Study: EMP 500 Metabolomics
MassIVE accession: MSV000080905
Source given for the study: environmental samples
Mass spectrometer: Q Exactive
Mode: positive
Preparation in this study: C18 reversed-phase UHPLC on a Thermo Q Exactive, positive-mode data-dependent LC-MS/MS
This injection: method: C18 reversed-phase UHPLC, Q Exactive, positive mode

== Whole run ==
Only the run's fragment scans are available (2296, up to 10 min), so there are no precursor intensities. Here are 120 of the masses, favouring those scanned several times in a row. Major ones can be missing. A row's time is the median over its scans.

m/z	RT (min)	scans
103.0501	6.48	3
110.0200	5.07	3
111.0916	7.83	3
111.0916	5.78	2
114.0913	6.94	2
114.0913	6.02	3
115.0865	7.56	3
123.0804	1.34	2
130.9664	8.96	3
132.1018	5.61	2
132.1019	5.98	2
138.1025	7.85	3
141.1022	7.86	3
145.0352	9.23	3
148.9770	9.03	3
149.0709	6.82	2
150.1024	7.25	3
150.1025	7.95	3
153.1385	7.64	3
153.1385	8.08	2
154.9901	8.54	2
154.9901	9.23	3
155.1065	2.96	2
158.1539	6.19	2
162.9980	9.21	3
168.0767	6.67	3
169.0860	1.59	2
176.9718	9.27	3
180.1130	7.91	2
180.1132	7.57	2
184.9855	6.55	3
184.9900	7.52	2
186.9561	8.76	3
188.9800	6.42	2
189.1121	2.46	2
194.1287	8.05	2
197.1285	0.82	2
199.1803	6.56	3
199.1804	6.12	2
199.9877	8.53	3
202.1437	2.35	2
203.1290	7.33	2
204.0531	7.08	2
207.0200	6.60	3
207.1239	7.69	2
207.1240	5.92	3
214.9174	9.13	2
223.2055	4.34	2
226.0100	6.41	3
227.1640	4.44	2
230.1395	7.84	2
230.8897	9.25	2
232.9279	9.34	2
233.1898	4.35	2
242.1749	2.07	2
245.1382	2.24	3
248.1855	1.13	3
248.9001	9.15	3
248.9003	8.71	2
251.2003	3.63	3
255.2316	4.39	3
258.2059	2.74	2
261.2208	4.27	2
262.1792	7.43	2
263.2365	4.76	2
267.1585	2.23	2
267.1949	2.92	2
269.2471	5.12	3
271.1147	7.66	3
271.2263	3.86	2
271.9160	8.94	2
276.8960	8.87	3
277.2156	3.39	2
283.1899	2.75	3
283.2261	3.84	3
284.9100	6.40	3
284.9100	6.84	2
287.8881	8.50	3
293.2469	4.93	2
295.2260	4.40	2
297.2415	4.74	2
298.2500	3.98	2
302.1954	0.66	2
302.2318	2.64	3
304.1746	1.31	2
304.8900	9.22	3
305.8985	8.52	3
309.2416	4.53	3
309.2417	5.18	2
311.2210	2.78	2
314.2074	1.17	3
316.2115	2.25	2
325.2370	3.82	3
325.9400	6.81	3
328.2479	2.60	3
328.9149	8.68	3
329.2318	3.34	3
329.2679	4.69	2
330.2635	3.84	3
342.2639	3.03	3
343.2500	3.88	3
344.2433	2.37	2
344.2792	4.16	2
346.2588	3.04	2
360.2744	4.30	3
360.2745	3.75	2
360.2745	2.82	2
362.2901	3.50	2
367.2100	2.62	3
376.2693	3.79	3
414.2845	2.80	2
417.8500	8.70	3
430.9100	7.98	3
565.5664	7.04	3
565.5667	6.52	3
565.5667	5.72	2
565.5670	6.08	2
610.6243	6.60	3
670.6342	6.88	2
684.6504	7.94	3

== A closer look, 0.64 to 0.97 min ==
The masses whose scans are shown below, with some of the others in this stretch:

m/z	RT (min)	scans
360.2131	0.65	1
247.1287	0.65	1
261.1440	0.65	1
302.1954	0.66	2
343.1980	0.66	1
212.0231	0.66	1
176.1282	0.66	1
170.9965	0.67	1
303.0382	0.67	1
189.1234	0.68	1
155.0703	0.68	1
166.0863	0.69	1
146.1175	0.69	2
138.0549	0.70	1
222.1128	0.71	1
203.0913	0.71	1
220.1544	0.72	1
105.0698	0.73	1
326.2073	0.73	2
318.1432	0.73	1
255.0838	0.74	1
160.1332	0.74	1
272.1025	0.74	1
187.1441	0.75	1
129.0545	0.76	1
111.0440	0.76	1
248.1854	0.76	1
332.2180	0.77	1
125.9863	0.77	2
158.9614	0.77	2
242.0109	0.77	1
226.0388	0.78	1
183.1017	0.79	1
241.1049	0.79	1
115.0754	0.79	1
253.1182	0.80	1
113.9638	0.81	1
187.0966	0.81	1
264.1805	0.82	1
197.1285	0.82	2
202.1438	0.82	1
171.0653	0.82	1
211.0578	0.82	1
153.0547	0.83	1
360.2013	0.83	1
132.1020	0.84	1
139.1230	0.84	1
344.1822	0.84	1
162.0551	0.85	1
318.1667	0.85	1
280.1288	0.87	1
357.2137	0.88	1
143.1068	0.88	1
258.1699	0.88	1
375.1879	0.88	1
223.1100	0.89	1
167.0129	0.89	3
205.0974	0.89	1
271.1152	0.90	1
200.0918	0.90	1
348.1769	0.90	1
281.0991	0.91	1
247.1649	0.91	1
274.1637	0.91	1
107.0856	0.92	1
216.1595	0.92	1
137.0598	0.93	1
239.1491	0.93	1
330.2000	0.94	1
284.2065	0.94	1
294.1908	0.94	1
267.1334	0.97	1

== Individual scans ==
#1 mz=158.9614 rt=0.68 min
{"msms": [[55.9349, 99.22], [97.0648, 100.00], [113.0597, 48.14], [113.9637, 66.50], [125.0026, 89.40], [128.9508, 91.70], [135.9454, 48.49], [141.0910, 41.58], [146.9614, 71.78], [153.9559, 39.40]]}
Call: Likely salt cluster ion.

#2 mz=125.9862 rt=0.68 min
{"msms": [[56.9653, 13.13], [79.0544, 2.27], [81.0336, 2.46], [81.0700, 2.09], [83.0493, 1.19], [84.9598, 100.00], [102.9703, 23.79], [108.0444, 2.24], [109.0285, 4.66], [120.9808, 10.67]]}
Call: Probably not a sample metabolite as such: calcium adduct ion, CaC3H4NO2+.

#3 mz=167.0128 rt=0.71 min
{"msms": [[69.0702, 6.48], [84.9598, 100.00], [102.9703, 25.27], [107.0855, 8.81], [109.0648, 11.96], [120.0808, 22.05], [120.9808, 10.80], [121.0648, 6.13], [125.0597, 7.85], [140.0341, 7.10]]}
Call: Probably not a sample metabolite as such: calcium adduct ion, CaC5H7N2O2+.

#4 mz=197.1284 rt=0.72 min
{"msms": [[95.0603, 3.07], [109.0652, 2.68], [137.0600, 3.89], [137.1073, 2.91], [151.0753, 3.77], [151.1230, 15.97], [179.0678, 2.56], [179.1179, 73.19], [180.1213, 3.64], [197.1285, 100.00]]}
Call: Ion C10H17N2O2+, likely [M+H]+ of C10H16N2O2; structure open.
Annotated peaks:
95.0603 = C5H7N2+
137.0600 = C8H9O2+ (C2H8N2 lost)
151.0753 = C9H11O2+ (CH6N2 lost)
151.1230 = C9H15N2+ (CH2O2 lost)
179.1179 = C10H15N2O+ (H2O lost)
197.1285 = C10H17N2O2+ precursor
Structure candidates for C10H16N2O2 [M+H]+, most likely first:
7-(1H-imidazol-5-yl)heptanoic acid, O=C(O)CCCCCCc1cnc[nH]1: 0.31
7-(1H-imidazol-2-yl)heptanoic acid, O=C(O)CCCCCCc1ncc[nH]1: 0.04
other: 0.65

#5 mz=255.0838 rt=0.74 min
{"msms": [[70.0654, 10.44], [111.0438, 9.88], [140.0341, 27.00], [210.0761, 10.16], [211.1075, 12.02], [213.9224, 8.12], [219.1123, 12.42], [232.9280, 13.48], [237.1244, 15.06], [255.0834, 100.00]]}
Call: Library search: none. No formula scored well. Low-mass fragments fit 70.0654 C4H8N+.

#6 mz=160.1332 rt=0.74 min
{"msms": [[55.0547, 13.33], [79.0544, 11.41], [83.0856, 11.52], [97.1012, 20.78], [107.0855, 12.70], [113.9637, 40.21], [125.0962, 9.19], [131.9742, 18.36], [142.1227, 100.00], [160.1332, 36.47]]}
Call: Ion formula C8H18NO2+; adduct and structure open. Likely class: Fatty Acyls.
Annotated peaks:
55.0547 = C4H7+
79.0544 = C6H7+
83.0856 = C6H11+ (C2H7NO2 lost)
97.1012 = C7H13+ (CH5NO2 lost)
107.0855 = C8H11+ (2 H2O + NH3 lost)
125.0962 = C8H13O+ (H2O + NH3 lost)
142.1227 = C8H16NO+ (H2O lost)
160.1332 = C8H18NO2+ precursor

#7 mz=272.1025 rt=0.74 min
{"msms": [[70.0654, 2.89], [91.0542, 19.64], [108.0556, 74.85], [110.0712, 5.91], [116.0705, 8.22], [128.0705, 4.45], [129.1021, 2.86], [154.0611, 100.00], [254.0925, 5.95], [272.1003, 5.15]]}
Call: Ion C14H14N3O3+, likely [M+H]+ of C14H13N3O3; structure open. Likely class: Carboxylic acids and derivatives.
Annotated peaks:
91.0542 = C7H7+
108.0556 = C5H6N3+
110.0712 = C5H8N3+
128.0705 = C6H10NO2+
154.0611 = C6H8N3O2+
254.0925 = C14H12N3O2+ (H2O lost)
272.1003 = C14H14N3O3+ precursor
Structure candidates for C14H13N3O3 [M+H]+, most likely first:
O=C(Cc1ccccc1)NC(=Cc1cnc[nH]1)C(=O)O (in silico): 0.18
other: 0.82

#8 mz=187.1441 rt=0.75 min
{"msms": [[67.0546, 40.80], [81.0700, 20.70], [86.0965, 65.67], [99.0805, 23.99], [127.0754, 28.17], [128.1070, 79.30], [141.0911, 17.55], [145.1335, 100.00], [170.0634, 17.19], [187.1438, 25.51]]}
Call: Likely N-(5-acetamidopentyl)acetamide, CC(=O)NCCCCCNC(C)=O (C9H18N2O2, [M+H]+).
Annotated peaks:
67.0546 = C5H7+
81.0700 = C6H9+
86.0965 = C5H12N+
99.0805 = C6H11O+ (C3H8N2O lost)
127.0754 = C7H11O2+ (C2H8N2 lost)
128.1070 = C7H14NO+ from *CCCCCNC(C)=O
141.0911 = C8H13O2+ (CH6N2 lost)
145.1335 = C7H17N2O+ (C2H2O lost)
187.1438 = C9H19N2O2+ precursor
Structure candidates for C9H18N2O2 [M+H]+, most likely first:
N-(5-acetamidopentyl)acetamide, CC(=O)NCCCCCNC(C)=O: 0.74
other: 0.26

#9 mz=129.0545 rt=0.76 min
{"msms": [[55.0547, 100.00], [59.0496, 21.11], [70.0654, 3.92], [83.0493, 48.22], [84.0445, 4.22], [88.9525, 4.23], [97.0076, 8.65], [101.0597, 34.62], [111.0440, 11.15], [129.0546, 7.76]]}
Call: Ion formula C6H9O3+; adduct and structure open.
Annotated peaks:
55.0547 = C4H7+ (C2H2O3 lost)
59.0496 = C3H7O+ (C3H2O2 lost)
83.0493 = C5H7O+ (CH2O2 lost)
101.0597 = C5H9O2+ (CO lost)
111.0440 = C6H7O2+ (H2O lost)
129.0546 = C6H9O3+ precursor

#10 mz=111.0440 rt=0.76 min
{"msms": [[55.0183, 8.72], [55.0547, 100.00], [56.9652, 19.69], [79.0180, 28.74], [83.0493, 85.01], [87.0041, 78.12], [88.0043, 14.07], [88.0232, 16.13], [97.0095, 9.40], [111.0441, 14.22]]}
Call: Ion formula C6H7O2+; adduct and structure open.
Annotated peaks:
55.0183 = C3H3O+ (C3H4O lost)
55.0547 = C4H7+ (C2O2 lost)
79.0180 = C5H3O+ (CH4O lost)
83.0493 = C5H7O+ (CO lost)
111.0441 = C6H7O2+ precursor
Structure candidates, most likely first:
4-hydroxy-3-methoxycyclopent-2-en-1-one, COC1=CC(=O)CC1O as [M+H-H2O]+: 0.20
Hydroquinone, Oc1ccc(O)cc1 as [M+H]+: 0.07
other: 0.73

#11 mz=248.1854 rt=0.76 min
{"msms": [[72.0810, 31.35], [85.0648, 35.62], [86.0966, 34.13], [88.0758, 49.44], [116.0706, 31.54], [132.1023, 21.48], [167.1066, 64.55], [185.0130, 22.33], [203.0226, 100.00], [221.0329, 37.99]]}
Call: Tentative composition C12H26NO4+.
Annotated peaks:
72.0810 = C4H10N+
85.0648 = C5H9O+
86.0966 = C5H12N+
88.0758 = C4H10NO+
116.0706 = C5H10NO2+
132.1023 = C6H14NO2+
167.1066 = C10H15O2+

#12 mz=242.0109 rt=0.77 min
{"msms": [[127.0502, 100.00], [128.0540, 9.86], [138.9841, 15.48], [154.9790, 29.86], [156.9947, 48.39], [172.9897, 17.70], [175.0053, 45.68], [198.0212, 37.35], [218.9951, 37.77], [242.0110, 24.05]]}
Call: Probably not a sample metabolite as such: iron adduct ion, FeC8H12NO4+.

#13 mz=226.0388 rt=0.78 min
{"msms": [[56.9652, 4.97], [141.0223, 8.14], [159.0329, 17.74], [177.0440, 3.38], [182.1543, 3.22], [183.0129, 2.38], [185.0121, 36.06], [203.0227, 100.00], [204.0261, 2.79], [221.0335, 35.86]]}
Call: Probably not a sample metabolite as such: calcium adduct ion, CaC8H12NO4+.

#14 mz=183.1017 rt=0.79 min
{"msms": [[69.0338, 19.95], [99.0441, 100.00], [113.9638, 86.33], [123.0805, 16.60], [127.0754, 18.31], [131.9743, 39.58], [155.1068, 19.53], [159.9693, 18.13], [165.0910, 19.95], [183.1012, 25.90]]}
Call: Ion C10H15O3+, likely [M+H]+ of C10H14O3; structure open.
Annotated peaks:
69.0338 = C4H5O+
99.0441 = C5H7O2+ (C5H8O lost)
123.0805 = C8H11O+ (C2H4O2 lost)
127.0754 = C7H11O2+ (C3H4O lost)
155.1068 = C9H15O2+ (CO lost)
165.0910 = C10H13O2+ (H2O lost)
183.1012 = C10H15O3+ precursor

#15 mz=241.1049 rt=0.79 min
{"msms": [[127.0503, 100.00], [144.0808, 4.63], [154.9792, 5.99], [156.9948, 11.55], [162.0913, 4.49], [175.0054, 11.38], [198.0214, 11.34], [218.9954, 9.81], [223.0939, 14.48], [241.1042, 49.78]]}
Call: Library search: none. No formula scored well. Precursor loses H2O to 223.0939.

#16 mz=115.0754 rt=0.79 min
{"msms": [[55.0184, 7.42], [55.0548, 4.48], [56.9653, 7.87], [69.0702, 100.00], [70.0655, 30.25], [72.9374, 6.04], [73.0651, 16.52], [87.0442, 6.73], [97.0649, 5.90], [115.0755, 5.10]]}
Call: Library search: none. No formula scored well. Precursor loses C2H2O to 73.0651, CH2O2 to 69.0702. Low-mass fragments fit 97.0649 C6H9O+, 87.0442 C4H7O2+, 73.0651 C4H9O+, 70.0655 C4H8N+, 69.0702 C5H9+, 55.0184 C3H3O+.

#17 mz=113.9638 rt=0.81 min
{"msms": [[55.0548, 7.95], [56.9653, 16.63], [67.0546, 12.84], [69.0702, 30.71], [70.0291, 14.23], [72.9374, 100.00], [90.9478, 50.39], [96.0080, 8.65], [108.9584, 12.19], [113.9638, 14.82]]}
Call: Probably not a sample metabolite as such: iron adduct ion, FeC2H4NO+.

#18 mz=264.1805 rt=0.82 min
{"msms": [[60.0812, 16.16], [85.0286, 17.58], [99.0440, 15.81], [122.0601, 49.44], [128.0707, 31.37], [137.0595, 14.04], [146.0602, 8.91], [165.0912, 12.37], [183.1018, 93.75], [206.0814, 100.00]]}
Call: Tentative composition C12H26NO5+. A better scan would help confirm this.
Annotated peaks:
60.0812 = C3H10N+
85.0286 = C4H5O2+
99.0440 = C5H7O2+
122.0601 = C7H8NO+
128.0707 = C6H10NO2+
137.0595 = C8H9O2+
165.0912 = C10H13O2+
183.1018 = C10H15O3+
Structure candidates for C12H25NO5 [M+H]+, most likely first:
CCC(C)C(C)NC(C=O)C(O)C(O)C(O)CO: 0.20
CCCCCCNC(C=O)C(O)C(O)C(O)CO: 0.11
CC(O)CCC(O)CCC1NC(CO)C(O)C1O: 0.07
other: 0.62

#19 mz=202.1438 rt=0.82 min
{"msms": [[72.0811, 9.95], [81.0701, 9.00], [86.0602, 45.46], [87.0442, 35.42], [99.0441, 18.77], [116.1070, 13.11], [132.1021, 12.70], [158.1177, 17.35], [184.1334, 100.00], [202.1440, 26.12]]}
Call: Ion C10H20NO3+, likely [M+H]+ of C10H19NO3; structure open.
Annotated peaks:
72.0811 = C4H10N+
81.0701 = C6H9+
86.0602 = C4H8NO+
87.0442 = C4H7O2+
99.0441 = C5H7O2+
116.1070 = C6H14NO+ (C4H6O2 lost)
132.1021 = C6H14NO2+ (C4H6O lost)
158.1177 = C8H16NO2+ (C2H4O lost)
184.1334 = C10H18NO2+ (H2O lost)
202.1440 = C10H20NO3+ precursor

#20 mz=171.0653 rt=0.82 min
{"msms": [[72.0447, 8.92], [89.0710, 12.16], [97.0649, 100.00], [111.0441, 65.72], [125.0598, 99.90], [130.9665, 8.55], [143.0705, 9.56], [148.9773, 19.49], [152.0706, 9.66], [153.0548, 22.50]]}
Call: Ion formula C8H11O4+; adduct and structure open.
Annotated peaks:
97.0649 = C6H9O+ (C2H2O3 lost)
111.0441 = C6H7O2+ (C2H4O2 lost)
125.0598 = C7H9O2+ (CH2O2 lost)
143.0705 = C7H11O3+ (CO lost)
153.0548 = C8H9O3+ (H2O lost)

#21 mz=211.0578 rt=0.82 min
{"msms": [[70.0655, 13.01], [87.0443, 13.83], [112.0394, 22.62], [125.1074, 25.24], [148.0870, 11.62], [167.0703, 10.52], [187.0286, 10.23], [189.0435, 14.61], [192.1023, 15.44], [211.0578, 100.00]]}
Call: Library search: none. No formula scored well. Low-mass fragments fit 87.0443 C4H7O2+.

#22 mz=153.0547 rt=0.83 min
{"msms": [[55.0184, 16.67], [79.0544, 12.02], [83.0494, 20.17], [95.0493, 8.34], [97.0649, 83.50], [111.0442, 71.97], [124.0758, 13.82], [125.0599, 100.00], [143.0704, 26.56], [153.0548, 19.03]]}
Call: Ion formula C8H9O3+; adduct and structure open.
Annotated peaks:
55.0184 = C3H3O+ (C5H6O2 lost)
79.0544 = C6H7+ (C2H2O3 lost)
83.0494 = C5H7O+ (C3H2O2 lost)
95.0493 = C6H7O+ (C2H2O2 lost)
97.0649 = C6H9O+ (C2O2 lost)
111.0442 = C6H7O2+ (C2H2O lost)
125.0599 = C7H9O2+ (CO lost)
153.0548 = C8H9O3+ precursor

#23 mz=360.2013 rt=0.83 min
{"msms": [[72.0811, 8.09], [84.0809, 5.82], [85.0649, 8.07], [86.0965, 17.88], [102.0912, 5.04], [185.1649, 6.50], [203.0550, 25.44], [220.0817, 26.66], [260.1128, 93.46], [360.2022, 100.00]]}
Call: Ion C17H30NO7+, likely [M+H]+ of C17H29NO7; structure open. A better scan would help confirm this.
Annotated peaks:
72.0811 = C4H10N+
84.0809 = C5H10N+
85.0649 = C5H9O+
86.0965 = C5H12N+
102.0912 = C5H12NO+
203.0550 = C8H11O6+
220.0817 = C8H14NO6+
260.1128 = C11H18NO6+
360.2022 = C17H30NO7+ precursor
Structure candidates for C17H29NO7 [M+H]+, most likely first:
CC1(C)CC(OC(=O)CC(CC(=O)O)C(=O)O)CC(C)(C)N1CCO (in silico): 0.11
other: 0.89

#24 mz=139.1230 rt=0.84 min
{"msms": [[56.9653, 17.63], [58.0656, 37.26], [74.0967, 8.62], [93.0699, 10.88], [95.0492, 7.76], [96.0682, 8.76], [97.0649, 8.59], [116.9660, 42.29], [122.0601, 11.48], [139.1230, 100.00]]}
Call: Tentative composition C8H15N2+.

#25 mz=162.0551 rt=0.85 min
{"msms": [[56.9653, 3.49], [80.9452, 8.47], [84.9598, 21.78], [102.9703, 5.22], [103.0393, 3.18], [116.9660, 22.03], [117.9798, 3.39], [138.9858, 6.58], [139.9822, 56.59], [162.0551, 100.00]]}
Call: Probably not a sample metabolite as such: magnesium adduct ion, MgC3H12N3OS+.

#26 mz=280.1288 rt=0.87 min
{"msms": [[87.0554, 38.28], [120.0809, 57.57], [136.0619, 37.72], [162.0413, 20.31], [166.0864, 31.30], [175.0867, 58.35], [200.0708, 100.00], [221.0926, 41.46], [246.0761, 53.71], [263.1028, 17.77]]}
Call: Level 2: asparaginyl-phenylalanine | C13H17N3O4 | [M+H]+ | NC(=O)CC(N)C(=O)NC(Cc1ccccc1)C(=O)O.
Annotated peaks:
87.0554 = C3H7N2O+
120.0809 = C8H10N+ phenylalanine immonium
166.0864 = C9H12NO2+ from *NC(Cc1ccccc1)C(=O)O
175.0867 = C10H11N2O+
200.0708 = C12H10NO2+
221.0926 = C11H13N2O3+ from *C(N)C(=O)NC(Cc1ccccc1)C(=O)O
263.1028 = C13H15N2O4+ (NH3 lost)

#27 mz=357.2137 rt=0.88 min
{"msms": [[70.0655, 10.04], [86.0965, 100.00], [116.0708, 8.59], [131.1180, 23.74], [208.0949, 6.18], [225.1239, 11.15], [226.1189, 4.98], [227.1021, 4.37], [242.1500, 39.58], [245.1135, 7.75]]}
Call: Ion C16H29N4O5+, likely [M+H]+ of C16H28N4O5; structure open. A better scan would help confirm this.
Annotated peaks:
70.0655 = C4H8N+
86.0965 = C5H12N+
116.0708 = C5H10NO2+
131.1180 = C6H15N2O+
225.1239 = C11H17N2O3+
226.1189 = C10H16N3O3+
227.1021 = C10H15N2O4+
242.1500 = C11H20N3O3+
245.1135 = C10H17N2O5+

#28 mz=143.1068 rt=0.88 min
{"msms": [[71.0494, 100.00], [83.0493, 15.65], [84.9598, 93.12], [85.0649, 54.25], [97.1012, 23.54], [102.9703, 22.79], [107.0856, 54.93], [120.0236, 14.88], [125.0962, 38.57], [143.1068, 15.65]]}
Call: Ion C8H15O2+, likely [M+H]+ of C8H14O2; structure open.
Annotated peaks:
71.0494 = C4H7O+ (C4H8O lost)
83.0493 = C5H7O+ (C3H8O lost)
85.0649 = C5H9O+ (C3H6O lost)
97.1012 = C7H13+ (CH2O2 lost)
107.0856 = C8H11+ (2 H2O lost)
125.0962 = C8H13O+ (H2O lost)
143.1068 = C8H15O2+ precursor

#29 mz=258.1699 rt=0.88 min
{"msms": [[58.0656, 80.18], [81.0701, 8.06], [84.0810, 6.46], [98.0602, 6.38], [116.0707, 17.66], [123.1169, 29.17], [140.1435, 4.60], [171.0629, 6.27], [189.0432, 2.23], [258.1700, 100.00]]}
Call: Ion C13H24NO4+, likely [M+H]+ of C13H23NO4; structure open.
Annotated peaks:
58.0656 = C3H8N+
81.0701 = C6H9+
84.0810 = C5H10N+
98.0602 = C5H8NO+
116.0707 = C5H10NO2+
123.1169 = C9H15+
140.1435 = C9H18N+
258.1700 = C13H24NO4+ precursor
Structure candidates for C13H23NO4 [M+H]+, most likely first:
4-oxo-4-(2,2,6,6-tetramethylpiperidin-4-yl)oxybutanoic acid, CC1(C)CC(OC(=O)CCC(=O)O)CC(C)(C)N1: 0.39
COC(=O)CC(=O)OC1CC(C)(C)NC(C)(C)C1: 0.07
other: 0.54

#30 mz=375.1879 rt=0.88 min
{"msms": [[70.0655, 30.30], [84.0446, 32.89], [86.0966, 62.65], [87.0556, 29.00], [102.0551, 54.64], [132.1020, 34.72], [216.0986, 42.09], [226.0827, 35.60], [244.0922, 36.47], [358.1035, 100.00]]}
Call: Ion C15H27N4O7+, likely [M+H]+ of C15H26N4O7; structure open.
Annotated peaks:
70.0655 = C4H8N+
84.0446 = C4H6NO+
86.0966 = C5H12N+
87.0556 = C3H7N2O+
102.0551 = C4H8NO2+
132.1020 = C6H14NO2+
216.0986 = C8H14N3O4+
226.0827 = C9H12N3O4+
244.0922 = C9H14N3O5+
Structure candidates for C15H26N4O7 [M+H]+, most likely first:
Asn-Glu-Ile, CCC(C)C(NC(=O)C(CCC(=O)O)NC(=O)C(N)CC(N)=O)C(=O)O: 0.09
Asn-Glu-Leu, CC(C)CC(NC(=O)C(CCC(=O)O)NC(=O)C(N)CC(N)=O)C(=O)O: 0.06
other: 0.85

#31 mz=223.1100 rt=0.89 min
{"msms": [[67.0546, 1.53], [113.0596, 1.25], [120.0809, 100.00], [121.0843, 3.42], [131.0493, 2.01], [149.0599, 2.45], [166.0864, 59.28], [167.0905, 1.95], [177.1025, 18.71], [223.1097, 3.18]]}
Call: Tentatively Glycyl-phenylalanine, NCC(=O)NC(Cc1ccccc1)C(=O)O or a related isomer (C11H14N2O3, [M+H]+).
Annotated peaks:
120.0809 = C8H10N+
166.0864 = C9H12NO2+ (C2H3NO lost)
177.1025 = C10H13N2O+ (CH2O2 lost)
223.1097 = C11H15N2O3+ precursor
Structure candidates for C11H14N2O3 [M+H]+, most likely first:
Glycyl-phenylalanine, NCC(=O)NC(Cc1ccccc1)C(=O)O: 0.11
other: 0.89

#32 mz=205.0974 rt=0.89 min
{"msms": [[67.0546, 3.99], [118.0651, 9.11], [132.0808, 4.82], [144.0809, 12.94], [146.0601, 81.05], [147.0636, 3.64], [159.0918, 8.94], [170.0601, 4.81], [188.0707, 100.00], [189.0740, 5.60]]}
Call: Putatively Tryptophan (C11H12N2O2, [M+H]+): NC(Cc1c[nH]c2ccccc12)C(=O)O The spectrum does not separate it from O=C(O)CNCc1c[nH]c2ccccc12.
Annotated peaks:
118.0651 = C8H8N+ (C3H5NO2 lost)
132.0808 = C9H10N+ (C2H3NO2 lost)
144.0809 = C10H10N+ (CH3NO2 lost)
146.0601 = C9H8NO+ (C2H5NO lost)
159.0918 = C10H11N2+ (CH2O2 lost)
170.0601 = C11H8NO+ (H2O + NH3 lost)
188.0707 = C11H10NO2+ (NH3 lost)

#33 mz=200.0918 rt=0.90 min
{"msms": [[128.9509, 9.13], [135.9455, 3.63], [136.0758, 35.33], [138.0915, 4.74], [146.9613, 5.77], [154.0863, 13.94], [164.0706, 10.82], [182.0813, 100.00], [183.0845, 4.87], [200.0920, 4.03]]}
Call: Ion C9H14NO4+, likely [M+H]+ of C9H13NO4; structure open.
Annotated peaks:
136.0758 = C8H10NO+ (CH2O2 + H2O lost)
138.0915 = C8H12NO+ (CH2O3 lost)
154.0863 = C8H12NO2+ (CH2O2 lost)
164.0706 = C9H10NO2+ (2 H2O lost)
182.0813 = C9H12NO3+ (H2O lost)
200.0920 = C9H14NO4+ precursor

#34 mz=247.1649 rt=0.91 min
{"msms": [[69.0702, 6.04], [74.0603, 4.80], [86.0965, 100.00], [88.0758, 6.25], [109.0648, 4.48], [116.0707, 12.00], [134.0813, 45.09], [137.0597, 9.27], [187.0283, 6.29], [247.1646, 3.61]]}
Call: Ion C11H23N2O4+, likely [M+H]+ of C11H22N2O4; structure open.
Annotated peaks:
69.0702 = C5H9+
74.0603 = C3H8NO+
86.0965 = C5H12N+
88.0758 = C4H10NO+
109.0648 = C7H9O+
116.0707 = C5H10NO2+
134.0813 = C5H12NO3+
137.0597 = C8H9O2+
247.1646 = C11H23N2O4+ precursor
Structure candidates for C11H22N2O4 [M+H]+, most likely first:
CCC(C)C(N)C(=O)NC(C(=O)OC)C(C)O (in silico): 0.10
other: 0.90

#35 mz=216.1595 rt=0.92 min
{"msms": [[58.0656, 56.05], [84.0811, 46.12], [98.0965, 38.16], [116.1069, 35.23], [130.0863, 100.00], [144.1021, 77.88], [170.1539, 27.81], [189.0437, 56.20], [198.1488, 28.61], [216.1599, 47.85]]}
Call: Ion formula C11H22NO3+; adduct and structure open.
Annotated peaks:
58.0656 = C3H8N+
84.0811 = C5H10N+
98.0965 = C6H12N+
116.1069 = C6H14NO+
130.0863 = C6H12NO2+ (C5H10O lost)
144.1021 = C7H14NO2+ (C4H8O lost)
170.1539 = C10H20NO+ (CH2O2 lost)
198.1488 = C11H20NO2+ (H2O lost)
216.1599 = C11H22NO3+ precursor

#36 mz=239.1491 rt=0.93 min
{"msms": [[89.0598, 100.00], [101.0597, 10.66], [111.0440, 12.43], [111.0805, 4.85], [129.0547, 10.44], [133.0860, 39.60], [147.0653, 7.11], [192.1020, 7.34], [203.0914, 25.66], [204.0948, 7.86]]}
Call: Ion formula C10H23O6+; adduct and structure open. Possibly formed in the source.
Annotated peaks:
89.0598 = C4H9O2+
101.0597 = C5H9O2+
111.0440 = C6H7O2+
111.0805 = C7H11O+
129.0547 = C6H9O3+
133.0860 = C6H13O3+

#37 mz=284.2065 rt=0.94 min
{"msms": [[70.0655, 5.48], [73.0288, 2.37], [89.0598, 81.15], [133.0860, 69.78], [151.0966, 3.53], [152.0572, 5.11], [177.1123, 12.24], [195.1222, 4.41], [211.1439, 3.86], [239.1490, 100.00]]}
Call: Ion C12H30NO6+, likely [M+NH4]+ of C12H26O6; structure open. Likely class: Organooxygen compounds.
Annotated peaks:
89.0598 = C4H9O2+
133.0860 = C6H13O3+
195.1222 = C8H19O5+ (C4H11NO lost)
239.1490 = C10H23O6+ (C2H7N lost)
Structure candidates for C12H26O6 [M+NH4]+, most likely first:
3,6,9,12,15-Pentaoxaheptadecan-1-ol, CCOCCOCCOCCOCCOCCO: 0.54
other: 0.46

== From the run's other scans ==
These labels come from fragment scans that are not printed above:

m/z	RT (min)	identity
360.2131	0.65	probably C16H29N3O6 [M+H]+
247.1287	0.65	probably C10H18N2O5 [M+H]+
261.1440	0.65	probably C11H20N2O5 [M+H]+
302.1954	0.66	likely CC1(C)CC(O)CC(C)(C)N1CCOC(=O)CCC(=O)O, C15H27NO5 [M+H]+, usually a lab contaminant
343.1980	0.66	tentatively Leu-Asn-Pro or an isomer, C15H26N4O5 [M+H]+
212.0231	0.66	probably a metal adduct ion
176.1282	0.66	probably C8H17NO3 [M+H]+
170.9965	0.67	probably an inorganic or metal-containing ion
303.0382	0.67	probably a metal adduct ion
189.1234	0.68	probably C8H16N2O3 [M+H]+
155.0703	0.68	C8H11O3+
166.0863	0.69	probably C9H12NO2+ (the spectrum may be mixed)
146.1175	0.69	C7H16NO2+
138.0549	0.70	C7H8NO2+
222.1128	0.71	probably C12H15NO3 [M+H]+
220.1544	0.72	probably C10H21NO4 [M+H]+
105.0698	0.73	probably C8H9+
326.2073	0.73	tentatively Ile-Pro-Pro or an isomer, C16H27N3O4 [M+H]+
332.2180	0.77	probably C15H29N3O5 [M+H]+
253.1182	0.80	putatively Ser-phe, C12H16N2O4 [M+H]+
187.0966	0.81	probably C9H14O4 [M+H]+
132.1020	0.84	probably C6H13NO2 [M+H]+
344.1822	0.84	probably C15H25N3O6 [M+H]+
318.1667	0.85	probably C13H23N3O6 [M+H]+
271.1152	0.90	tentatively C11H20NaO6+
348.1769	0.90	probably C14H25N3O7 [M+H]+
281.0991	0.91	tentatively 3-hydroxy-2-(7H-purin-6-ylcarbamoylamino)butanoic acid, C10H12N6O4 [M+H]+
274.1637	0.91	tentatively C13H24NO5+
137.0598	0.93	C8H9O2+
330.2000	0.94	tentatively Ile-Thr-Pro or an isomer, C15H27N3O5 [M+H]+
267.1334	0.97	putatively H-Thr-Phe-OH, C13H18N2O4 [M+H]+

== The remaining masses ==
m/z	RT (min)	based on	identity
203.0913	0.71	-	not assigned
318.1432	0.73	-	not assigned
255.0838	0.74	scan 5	not assigned
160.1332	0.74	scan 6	C8H18NO2+
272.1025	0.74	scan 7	probably C14H13N3O3 [M+H]+
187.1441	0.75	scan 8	likely N-(5-acetamidopentyl)acetamide, C9H18N2O2 [M+H]+
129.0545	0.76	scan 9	C6H9O3+
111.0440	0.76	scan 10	C6H7O2+
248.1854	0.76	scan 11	tentatively C12H26NO4+
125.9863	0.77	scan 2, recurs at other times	probably a calcium adduct ion (perhaps background, or a peak's tail)
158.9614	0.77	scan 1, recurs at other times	probably a salt cluster ion (perhaps background, or a peak's tail)
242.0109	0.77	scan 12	probably an iron adduct ion
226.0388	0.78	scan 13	probably a calcium adduct ion
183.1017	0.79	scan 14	probably C10H14O3 [M+H]+
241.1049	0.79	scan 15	not assigned
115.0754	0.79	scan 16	not assigned
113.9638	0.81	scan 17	probably an iron adduct ion
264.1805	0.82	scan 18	tentatively C12H26NO5+
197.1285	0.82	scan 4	probably C10H16N2O2 [M+H]+
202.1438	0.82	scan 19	probably C10H19NO3 [M+H]+
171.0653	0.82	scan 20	C8H11O4+
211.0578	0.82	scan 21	not assigned
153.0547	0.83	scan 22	C8H9O3+
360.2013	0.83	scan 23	probably C17H29NO7 [M+H]+
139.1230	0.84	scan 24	tentatively C8H15N2+
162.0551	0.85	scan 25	probably a magnesium adduct ion
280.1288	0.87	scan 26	putatively asparaginyl-phenylalanine, C13H17N3O4 [M+H]+
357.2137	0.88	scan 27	probably C16H28N4O5 [M+H]+
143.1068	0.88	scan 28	probably C8H14O2 [M+H]+
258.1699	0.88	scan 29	probably C13H23NO4 [M+H]+
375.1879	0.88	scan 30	probably C15H26N4O7 [M+H]+
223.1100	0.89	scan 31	tentatively Glycyl-phenylalanine or an isomer, C11H14N2O3 [M+H]+
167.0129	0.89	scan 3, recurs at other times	probably a calcium adduct ion (perhaps background, or a peak's tail)
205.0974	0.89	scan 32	putatively Tryptophan or an isomer, C11H12N2O2 [M+H]+
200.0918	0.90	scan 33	probably C9H13NO4 [M+H]+
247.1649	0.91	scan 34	probably C11H22N2O4 [M+H]+
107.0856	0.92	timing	probably [M+H-2H2O]+ of the molecule that gives 143.1068 (C8H14O2)
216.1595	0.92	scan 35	C11H22NO3+
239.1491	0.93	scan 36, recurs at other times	C10H23O6+ (perhaps background, or a peak's tail)
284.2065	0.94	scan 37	probably C12H26O6 [M+NH4]+
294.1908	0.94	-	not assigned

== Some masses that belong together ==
- At 0.88 min, 2 masses probably come from one molecule, C8H14O2: 143.1068 [M+H]+ and 107.0856 [M+H-2H2O]+.